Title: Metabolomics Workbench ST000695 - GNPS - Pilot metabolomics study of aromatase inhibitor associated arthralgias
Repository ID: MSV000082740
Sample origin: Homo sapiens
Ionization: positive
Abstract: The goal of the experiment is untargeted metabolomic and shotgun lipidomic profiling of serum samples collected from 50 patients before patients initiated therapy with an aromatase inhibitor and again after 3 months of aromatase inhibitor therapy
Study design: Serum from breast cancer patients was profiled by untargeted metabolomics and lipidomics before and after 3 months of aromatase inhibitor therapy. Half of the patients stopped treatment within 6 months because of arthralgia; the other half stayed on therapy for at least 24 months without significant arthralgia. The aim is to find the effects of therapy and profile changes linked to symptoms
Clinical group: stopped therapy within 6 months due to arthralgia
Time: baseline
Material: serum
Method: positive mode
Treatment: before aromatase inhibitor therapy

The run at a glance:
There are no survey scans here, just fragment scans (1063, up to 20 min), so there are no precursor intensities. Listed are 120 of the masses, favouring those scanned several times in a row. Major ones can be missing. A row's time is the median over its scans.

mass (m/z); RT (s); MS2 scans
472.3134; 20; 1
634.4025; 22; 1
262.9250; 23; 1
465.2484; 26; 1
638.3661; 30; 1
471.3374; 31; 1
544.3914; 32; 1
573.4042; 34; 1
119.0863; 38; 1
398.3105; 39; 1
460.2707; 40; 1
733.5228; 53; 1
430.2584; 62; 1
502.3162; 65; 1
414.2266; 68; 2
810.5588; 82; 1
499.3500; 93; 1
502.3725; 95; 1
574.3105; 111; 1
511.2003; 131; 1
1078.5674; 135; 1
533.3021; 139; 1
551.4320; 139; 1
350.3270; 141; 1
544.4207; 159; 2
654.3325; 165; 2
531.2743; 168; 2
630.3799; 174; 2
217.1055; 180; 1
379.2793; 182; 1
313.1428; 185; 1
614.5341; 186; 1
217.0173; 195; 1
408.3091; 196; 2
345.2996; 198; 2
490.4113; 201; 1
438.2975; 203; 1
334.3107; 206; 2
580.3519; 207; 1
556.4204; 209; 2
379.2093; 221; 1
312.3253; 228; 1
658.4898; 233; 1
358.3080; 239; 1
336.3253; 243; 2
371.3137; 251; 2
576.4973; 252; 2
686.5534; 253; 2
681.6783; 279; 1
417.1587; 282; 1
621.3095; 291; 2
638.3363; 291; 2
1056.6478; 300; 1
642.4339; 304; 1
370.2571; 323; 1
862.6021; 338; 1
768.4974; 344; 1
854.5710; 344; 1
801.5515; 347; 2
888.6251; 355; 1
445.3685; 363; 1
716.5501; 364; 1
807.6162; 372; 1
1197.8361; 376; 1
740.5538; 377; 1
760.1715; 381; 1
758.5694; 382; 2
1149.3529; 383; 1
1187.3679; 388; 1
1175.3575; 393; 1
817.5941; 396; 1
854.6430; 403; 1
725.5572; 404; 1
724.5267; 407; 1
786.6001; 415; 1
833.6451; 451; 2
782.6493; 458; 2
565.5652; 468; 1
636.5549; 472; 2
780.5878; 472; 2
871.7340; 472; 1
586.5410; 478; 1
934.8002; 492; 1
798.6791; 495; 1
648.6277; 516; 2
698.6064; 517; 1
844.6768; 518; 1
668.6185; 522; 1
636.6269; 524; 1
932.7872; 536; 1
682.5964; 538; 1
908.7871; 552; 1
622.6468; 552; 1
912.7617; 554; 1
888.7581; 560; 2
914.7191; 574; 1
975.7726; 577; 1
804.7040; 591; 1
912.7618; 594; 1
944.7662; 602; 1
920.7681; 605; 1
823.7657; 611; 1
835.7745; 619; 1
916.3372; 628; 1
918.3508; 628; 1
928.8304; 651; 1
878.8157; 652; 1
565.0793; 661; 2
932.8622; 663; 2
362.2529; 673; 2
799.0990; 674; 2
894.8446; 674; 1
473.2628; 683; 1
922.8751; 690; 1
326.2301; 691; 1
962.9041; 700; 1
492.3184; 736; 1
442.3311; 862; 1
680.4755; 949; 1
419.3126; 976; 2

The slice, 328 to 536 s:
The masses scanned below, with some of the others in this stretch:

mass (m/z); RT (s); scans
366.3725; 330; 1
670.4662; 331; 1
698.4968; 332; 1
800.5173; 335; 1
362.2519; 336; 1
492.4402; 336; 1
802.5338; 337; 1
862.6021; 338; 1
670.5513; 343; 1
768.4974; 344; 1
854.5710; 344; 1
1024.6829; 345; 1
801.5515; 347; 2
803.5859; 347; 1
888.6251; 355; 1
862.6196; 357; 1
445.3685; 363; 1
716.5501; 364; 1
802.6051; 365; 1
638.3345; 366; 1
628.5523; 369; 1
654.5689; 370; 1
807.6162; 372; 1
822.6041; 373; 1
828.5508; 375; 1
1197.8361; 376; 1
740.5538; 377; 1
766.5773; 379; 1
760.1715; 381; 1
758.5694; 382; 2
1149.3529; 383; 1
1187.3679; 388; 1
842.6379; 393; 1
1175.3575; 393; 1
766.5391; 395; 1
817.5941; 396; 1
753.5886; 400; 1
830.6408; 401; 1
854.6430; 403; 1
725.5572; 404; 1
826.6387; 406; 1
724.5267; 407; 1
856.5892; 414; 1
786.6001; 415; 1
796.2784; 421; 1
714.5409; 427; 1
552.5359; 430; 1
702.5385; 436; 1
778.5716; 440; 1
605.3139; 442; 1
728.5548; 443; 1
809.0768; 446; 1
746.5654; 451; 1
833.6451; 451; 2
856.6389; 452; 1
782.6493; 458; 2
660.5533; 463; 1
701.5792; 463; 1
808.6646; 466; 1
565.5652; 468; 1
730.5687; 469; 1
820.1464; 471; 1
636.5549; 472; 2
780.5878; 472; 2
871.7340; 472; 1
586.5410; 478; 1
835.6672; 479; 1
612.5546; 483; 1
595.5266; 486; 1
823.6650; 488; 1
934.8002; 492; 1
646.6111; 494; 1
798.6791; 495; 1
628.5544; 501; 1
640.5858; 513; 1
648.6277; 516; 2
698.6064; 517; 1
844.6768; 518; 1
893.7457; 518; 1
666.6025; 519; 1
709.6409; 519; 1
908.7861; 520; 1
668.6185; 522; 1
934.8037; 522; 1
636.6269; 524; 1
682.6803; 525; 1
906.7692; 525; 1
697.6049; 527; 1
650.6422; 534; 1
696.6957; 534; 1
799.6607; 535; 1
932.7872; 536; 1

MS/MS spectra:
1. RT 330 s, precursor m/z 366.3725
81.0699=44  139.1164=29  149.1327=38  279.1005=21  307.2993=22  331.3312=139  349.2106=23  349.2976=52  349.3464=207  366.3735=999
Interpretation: Tentative composition C24H48NO+. Confidence 0.83.
Assigned peaks:
- 81.0699: C6H9+
- 149.1327: C11H17+
- 307.2993: C21H39O+ (loss of C3H9N)
- 349.3464: C24H45O+ (loss of NH3)
- 366.3735: C24H48NO+ precursor

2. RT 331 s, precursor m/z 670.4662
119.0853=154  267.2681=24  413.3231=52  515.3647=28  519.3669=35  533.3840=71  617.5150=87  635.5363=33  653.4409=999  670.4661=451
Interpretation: C40H64NO7+; most likely C40H60O7 as [M+NH4]+. No structure assigned. Confidence 0.79.
Assigned peaks:
- 119.0853: C9H11+
- 533.3840: C32H53O6+ (loss of C8H11NO)
- 653.4409: C40H61O7+ (loss of NH3)
- 670.4661: C40H64NO7+ precursor

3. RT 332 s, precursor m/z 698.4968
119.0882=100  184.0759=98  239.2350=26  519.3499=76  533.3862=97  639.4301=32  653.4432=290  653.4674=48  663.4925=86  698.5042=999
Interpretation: Precursor loses C2H7N to 653.4432, C3H9N to 639.4301. Formula: undetermined. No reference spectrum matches.

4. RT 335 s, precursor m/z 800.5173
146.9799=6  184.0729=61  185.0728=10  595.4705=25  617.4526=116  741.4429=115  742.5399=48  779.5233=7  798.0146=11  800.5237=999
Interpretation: Tentatively the lipid PC 36:6 (C44H76NO8P, [M+Na]+). Confidence 0.59.

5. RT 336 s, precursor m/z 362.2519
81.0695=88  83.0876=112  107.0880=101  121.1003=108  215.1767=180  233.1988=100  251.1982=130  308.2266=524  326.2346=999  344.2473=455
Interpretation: Tentative composition C18H36NO6+. The call may need more than this one scan.

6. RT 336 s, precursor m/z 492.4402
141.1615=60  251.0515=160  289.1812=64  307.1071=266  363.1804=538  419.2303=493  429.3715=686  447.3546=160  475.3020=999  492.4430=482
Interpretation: Tentative composition C31H58NO3+. Much of the strong signal is not assigned to this ion.

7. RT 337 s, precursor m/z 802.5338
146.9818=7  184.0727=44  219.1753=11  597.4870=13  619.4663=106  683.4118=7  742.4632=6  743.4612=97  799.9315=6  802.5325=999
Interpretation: Likely the lipid PC 36:5 (C44H78NO8P, [M+Na]+). Confidence 0.85.
Assigned peaks:
- 146.9818: C2H5NaO4P+
- 219.1753: C15H23O+
- 743.4612: C41H69NaO8P+ (loss of C3H9N)
- 802.5325: C44H78NNaO8P+ precursor

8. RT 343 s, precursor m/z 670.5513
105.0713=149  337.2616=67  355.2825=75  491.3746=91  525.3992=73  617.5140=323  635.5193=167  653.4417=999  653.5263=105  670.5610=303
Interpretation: Precursor loses NH3 to 653.5263, H2O + NH3 to 635.5193. Fragments with one fitting formula: 105.0713 C8H9+. Formula: undetermined. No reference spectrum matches.

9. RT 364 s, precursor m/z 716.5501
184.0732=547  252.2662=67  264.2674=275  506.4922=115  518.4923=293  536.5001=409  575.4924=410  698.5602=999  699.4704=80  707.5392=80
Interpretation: Tentative composition C40H79NO7P+. Confidence 0.60.
Assigned peaks:
- 184.0732: C5H15NO4P+
- 264.2674: C18H34N+
- 506.4922: C33H64NO2+
- 518.4923: C34H64NO2+ (loss of C6H15O5P)

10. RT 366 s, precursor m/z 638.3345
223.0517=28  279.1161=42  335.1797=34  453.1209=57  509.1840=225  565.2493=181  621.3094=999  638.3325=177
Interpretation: Tentative composition C33H54NO7P2+. Confidence 0.59.
Structure candidates for C33H50O7P2 [M+NH4]+, most likely first:
- CC(C)(C)c1ccc(OP2OCC3(CO2)COP(=O)(Oc2ccc(C(C)(C)C)cc2C(C)(C)C)OC3)c(C(C)(C)C)c1, p=39%
- something else, p=61%
Assigned peaks:
- 453.1209: C21H27O7P2+ (loss of C12H27N)
- 509.1840: C25H35O7P2+ (loss of C8H19N)
- 565.2493: C29H43O7P2+ (loss of C4H11N)
- 621.3094: C33H51O7P2+ (loss of NH3)
- 638.3325: C33H54NO7P2+ precursor

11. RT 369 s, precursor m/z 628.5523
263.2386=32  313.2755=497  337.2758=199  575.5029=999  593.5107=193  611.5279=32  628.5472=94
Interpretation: Tentative composition C37H74NO6+.
Assigned peaks:
- 313.2755: C19H37O3+
- 337.2758: C21H37O3+
- 575.5029: C37H67O4+ (loss of 2 H2O + NH3)
- 628.5472: C37H74NO6+ precursor

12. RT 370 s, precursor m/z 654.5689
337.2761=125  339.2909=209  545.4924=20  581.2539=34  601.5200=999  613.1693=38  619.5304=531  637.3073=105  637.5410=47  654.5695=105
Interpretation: C39H76NO6+; most likely C39H72O6 as [M+NH4]+. No structure assigned. Confidence 0.79.
Structure candidates for C39H72O6 [M+NH4]+, most likely first:
- CCCCCCC(O)CC=CCCCCCCCC(=O)OCCCOC(=O)CCCCCCCC=CCC(O)CCCCCC, p=8%
- something else, p=92%
Assigned peaks:
- 337.2761: C21H37O3+
- 339.2909: C21H39O3+
- 601.5200: C39H69O4+ (loss of 2 H2O + NH3)
- 619.5304: C39H71O5+ (loss of H2O + NH3)
- 637.5410: C39H73O6+ (loss of NH3)
- 654.5695: C39H76NO6+ precursor

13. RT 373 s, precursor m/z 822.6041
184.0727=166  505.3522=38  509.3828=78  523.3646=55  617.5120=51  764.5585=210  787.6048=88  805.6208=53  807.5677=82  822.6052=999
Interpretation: Tentative composition C47H85NO8P+. A better scan would help confirm this.

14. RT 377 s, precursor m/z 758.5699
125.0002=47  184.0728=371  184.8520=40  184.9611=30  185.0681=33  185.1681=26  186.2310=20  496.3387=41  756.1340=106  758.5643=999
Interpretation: PC 34:2, C42H80NO8P, [M+H]+; phosphatidylcholine by its class-specific fragments.
Assigned peaks:
- 125.0002: C2H6O4P+
- 184.0728: C5H15NO4P+
- 496.3387: C24H51NO7P+
- 758.5643: C42H81NO8P+ precursor

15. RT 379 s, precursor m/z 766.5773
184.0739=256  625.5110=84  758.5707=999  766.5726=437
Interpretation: The ion is C44H81NO7P+. Much of the strong signal is not assigned to this ion.

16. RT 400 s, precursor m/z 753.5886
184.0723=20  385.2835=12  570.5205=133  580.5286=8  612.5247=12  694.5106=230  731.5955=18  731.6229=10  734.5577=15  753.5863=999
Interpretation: The ion is C41H83N2NaO6P+.

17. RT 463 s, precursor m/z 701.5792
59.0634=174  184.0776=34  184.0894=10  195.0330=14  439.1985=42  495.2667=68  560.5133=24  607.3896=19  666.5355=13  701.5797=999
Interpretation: The ion is C43H77N2O5+. This ion alone may not settle the call.

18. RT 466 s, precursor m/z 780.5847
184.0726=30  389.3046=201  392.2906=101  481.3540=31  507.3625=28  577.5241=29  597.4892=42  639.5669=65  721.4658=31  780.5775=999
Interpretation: Precursor loses C2H8NO4P to 639.5669. Formula: undetermined. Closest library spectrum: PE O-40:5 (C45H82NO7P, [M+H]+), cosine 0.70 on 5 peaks; too weak to name it. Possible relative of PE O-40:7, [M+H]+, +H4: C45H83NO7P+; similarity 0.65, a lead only.

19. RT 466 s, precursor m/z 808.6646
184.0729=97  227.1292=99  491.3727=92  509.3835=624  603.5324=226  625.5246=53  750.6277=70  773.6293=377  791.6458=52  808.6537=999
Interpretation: Tentative composition C48H90NO8+.
Assigned peaks:
- 227.1292: C12H19O4+
- 491.3727: C30H51O5+
- 509.3835: C30H53O6+
- 603.5324: C39H71O4+
- 750.6277: C45H84NO7+ (loss of C3H6O)
- 773.6293: C48H85O7+ (loss of H2O + NH3)
- 791.6458: C48H87O8+ (loss of NH3)

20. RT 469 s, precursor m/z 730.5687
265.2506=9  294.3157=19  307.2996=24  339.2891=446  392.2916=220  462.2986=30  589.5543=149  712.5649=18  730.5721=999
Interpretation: Tentatively the lipid PE O-36:2 (C41H80NO7P, [M+H]+). Confidence 0.55.
Assigned peaks:
- 294.3157: C20H40N+
- 307.2996: C21H39O+
- 339.2891: C21H39O3+
- 392.2916: C20H43NO4P+
- 462.2986: C23H45NO6P+
- 589.5543: C39H73O3+ (loss of C2H8NO4P)
- 730.5721: C41H81NO7P+ precursor

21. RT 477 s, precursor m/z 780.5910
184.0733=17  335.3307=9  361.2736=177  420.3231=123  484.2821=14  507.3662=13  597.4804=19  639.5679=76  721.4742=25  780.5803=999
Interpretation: The ion is C45H83NO7P+. Confidence 1.00. Class: Glycerophospholipids.
Assigned peaks:
- 184.0733: C5H15NO4P+
- 335.3307: C23H43O+
- 361.2736: C23H37O3+
- 420.3231: C22H47NO4P+
- 484.2821: C25H43NO6P+
- 597.4804: C38H63NO4+•

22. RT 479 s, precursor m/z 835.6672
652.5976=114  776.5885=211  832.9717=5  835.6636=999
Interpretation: Tentative composition C47H93N2NaO6P+. A better scan would help confirm this.

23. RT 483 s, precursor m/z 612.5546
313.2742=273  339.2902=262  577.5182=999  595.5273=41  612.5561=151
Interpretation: [M+NH4]+ of DG 16:0_18:1, C37H70O5 (rule-based lipid annotation).
Assigned peaks:
- 313.2742: C19H37O3+
- 339.2902: C21H39O3+
- 577.5182: C37H69O4+ (loss of H2O + NH3)
- 595.5273: C37H71O5+ (loss of NH3)
- 612.5561: C37H74NO5+ precursor

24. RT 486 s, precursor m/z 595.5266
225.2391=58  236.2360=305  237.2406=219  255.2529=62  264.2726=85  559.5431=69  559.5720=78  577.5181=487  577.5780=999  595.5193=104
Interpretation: Elutes with scan 23, and the two masses fit one molecule, C37H70O5, as [M+NH4]+ there and [M+H]+ here. So this ion is probably C37H71O5+.

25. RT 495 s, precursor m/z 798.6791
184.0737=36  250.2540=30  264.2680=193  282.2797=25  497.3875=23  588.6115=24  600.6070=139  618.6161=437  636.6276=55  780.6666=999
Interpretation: The ion is C47H92NO8+.

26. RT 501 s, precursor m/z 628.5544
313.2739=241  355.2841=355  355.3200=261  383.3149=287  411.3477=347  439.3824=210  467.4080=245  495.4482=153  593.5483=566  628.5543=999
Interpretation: Tentative composition C37H74NO6+. Confidence 0.89. Class: Glycerolipids. A better scan would help confirm this.
Assigned peaks:
- 313.2739: C19H37O3+
- 355.2841: C21H39O4+
- 355.3200: C22H43O3+
- 383.3149: C23H43O4+
- 411.3477: C25H47O4+
- 439.3824: C27H51O4+ (loss of C10H23NO2)
- 467.4080: C29H55O4+ (loss of C8H19NO2)
- 495.4482: C34H57NO+•
- 628.5543: C37H74NO6+ precursor

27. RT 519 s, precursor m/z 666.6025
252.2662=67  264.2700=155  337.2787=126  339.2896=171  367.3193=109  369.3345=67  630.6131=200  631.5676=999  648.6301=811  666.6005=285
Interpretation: C41H80NO5+; most likely C41H76O5 as [M+NH4]+. No structure assigned. Confidence 0.93. Class: Glycerolipids. A better scan would help confirm this.
Assigned peaks:
- 264.2700: C18H34N+
- 337.2787: C24H35N+•
- 339.2896: C21H39O3+
- 367.3193: C23H43O3+
- 631.5676: C41H75O4+ (loss of H2O + NH3)
- 666.6005: C41H80NO5+ precursor

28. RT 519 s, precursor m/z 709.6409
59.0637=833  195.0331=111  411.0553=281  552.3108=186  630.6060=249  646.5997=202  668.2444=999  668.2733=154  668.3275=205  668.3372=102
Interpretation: Tentative composition C43H85N2O5+. This ion alone may not settle the call.

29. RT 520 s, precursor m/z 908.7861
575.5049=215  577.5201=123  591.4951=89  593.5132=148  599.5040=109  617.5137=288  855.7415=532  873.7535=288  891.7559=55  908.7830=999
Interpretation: Precursor loses H2O + NH3 to 873.7535. Formula: undetermined. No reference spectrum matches.

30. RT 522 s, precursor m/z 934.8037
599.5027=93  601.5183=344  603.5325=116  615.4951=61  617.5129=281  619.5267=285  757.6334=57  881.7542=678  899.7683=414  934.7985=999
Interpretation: Precursor loses H2O + NH3 to 899.7683. Formula: undetermined. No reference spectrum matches.

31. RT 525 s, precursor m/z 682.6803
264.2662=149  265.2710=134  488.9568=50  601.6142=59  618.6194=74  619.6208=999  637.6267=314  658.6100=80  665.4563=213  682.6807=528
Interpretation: Precursor loses C2H7N to 637.6267. Ranked ion formulas (unconfirmed): C47H88NO+ 0.22. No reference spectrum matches.

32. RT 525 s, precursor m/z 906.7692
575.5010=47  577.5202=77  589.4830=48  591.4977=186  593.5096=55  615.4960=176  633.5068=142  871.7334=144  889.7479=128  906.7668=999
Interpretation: Precursor loses NH3 to 889.7479, H2O + NH3 to 871.7334. Formula: undetermined. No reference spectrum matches. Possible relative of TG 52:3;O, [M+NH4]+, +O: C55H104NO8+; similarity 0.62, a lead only.

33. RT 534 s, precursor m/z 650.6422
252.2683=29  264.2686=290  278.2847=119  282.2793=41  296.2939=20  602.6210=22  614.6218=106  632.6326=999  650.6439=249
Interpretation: Tentatively the lipid Cer 42:1;O2 (C42H83NO3, [M+H]+). Confidence 0.54.
Assigned peaks:
- 264.2686: C18H34N+
- 278.2847: C19H36N+
- 282.2793: C18H36NO+
- 614.6218: C42H80NO+ (loss of 2 H2O)
- 632.6326: C42H82NO2+ (loss of H2O)
- 650.6439: C42H84NO3+ precursor

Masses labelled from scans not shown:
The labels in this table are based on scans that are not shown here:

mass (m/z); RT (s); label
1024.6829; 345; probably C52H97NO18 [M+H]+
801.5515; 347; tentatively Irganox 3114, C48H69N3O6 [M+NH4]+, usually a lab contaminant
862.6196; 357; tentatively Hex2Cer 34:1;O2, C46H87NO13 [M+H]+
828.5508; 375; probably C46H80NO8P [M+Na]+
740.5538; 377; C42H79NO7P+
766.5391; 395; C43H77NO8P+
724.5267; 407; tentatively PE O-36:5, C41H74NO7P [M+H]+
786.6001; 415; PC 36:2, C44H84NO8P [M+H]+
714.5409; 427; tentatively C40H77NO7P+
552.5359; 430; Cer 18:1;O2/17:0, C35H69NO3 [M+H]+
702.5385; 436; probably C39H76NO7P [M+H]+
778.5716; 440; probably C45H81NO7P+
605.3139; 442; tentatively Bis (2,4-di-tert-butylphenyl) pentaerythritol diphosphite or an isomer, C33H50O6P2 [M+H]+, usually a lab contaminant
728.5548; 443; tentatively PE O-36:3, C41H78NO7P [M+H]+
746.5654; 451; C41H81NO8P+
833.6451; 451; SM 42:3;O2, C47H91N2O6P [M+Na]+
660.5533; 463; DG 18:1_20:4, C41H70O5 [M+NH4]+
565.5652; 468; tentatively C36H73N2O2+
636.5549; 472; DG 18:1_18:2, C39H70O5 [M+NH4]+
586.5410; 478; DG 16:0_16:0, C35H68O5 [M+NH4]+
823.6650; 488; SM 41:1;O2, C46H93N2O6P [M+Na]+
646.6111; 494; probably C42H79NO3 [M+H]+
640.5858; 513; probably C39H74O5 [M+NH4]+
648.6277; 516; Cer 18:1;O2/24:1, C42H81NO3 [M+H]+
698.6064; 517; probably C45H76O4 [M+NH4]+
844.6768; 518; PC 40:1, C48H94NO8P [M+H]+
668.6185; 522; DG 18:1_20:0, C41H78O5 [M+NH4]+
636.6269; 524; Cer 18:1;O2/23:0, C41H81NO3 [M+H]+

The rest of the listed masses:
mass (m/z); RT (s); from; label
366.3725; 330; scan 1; tentatively C24H48NO+
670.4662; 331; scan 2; probably C40H60O7 [M+NH4]+
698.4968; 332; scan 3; not assigned
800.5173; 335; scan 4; tentatively PC 36:6, C44H76NO8P [M+Na]+
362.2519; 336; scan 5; tentatively C18H36NO6+
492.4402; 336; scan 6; tentatively C31H58NO3+ (the spectrum may be mixed)
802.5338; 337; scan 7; likely PC 36:5, C44H78NO8P [M+Na]+
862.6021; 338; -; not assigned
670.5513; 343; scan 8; not assigned
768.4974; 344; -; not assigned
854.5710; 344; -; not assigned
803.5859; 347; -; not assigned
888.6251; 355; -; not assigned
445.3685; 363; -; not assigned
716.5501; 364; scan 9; tentatively C40H79NO7P+
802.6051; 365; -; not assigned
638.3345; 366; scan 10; tentatively C33H54NO7P2+
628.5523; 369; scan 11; tentatively C37H74NO6+
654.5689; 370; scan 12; probably C39H72O6 [M+NH4]+
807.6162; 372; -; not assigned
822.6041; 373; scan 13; tentatively C47H85NO8P+
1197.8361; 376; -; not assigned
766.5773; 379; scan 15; probably C44H81NO7P+ (the spectrum may be mixed)
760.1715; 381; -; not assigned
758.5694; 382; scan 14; PC 34:2, C42H80NO8P [M+H]+
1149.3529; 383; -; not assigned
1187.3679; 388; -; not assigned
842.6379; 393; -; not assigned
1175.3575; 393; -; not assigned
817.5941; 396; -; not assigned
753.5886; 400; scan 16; probably C41H83N2NaO6P+
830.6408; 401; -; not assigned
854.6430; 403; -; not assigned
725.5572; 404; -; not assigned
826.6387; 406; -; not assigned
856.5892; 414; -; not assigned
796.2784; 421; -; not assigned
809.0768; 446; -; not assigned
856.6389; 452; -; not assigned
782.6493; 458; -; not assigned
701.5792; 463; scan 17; probably C43H77N2O5+
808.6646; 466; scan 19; tentatively C48H90NO8+
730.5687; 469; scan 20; tentatively PE O-36:2, C41H80NO7P [M+H]+
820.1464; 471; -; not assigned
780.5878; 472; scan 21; C45H83NO7P+
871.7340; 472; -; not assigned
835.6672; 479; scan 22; tentatively C47H93N2NaO6P+
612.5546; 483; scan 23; DG 16:0_18:1, C37H70O5 [M+NH4]+
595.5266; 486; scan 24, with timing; probably [M+H]+ of the molecule that gives 612.5546 (DG 16:0_18:1)
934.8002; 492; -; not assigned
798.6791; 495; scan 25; probably C47H92NO8+
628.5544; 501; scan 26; tentatively C37H74NO6+
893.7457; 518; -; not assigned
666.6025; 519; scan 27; probably C41H76O5 [M+NH4]+
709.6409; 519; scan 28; tentatively C43H85N2O5+
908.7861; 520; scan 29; not assigned
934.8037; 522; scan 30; not assigned
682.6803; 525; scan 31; not assigned
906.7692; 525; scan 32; not assigned
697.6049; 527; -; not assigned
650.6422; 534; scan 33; tentatively Cer 42:1;O2, C42H83NO3 [M+H]+
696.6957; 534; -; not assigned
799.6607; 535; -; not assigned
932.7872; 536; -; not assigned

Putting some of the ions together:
- At 483 s, 2 masses probably come from one molecule, DG 16:0_18:1 (C37H70O5): 612.5546 [M+NH4]+ and 595.5266 [M+H]+.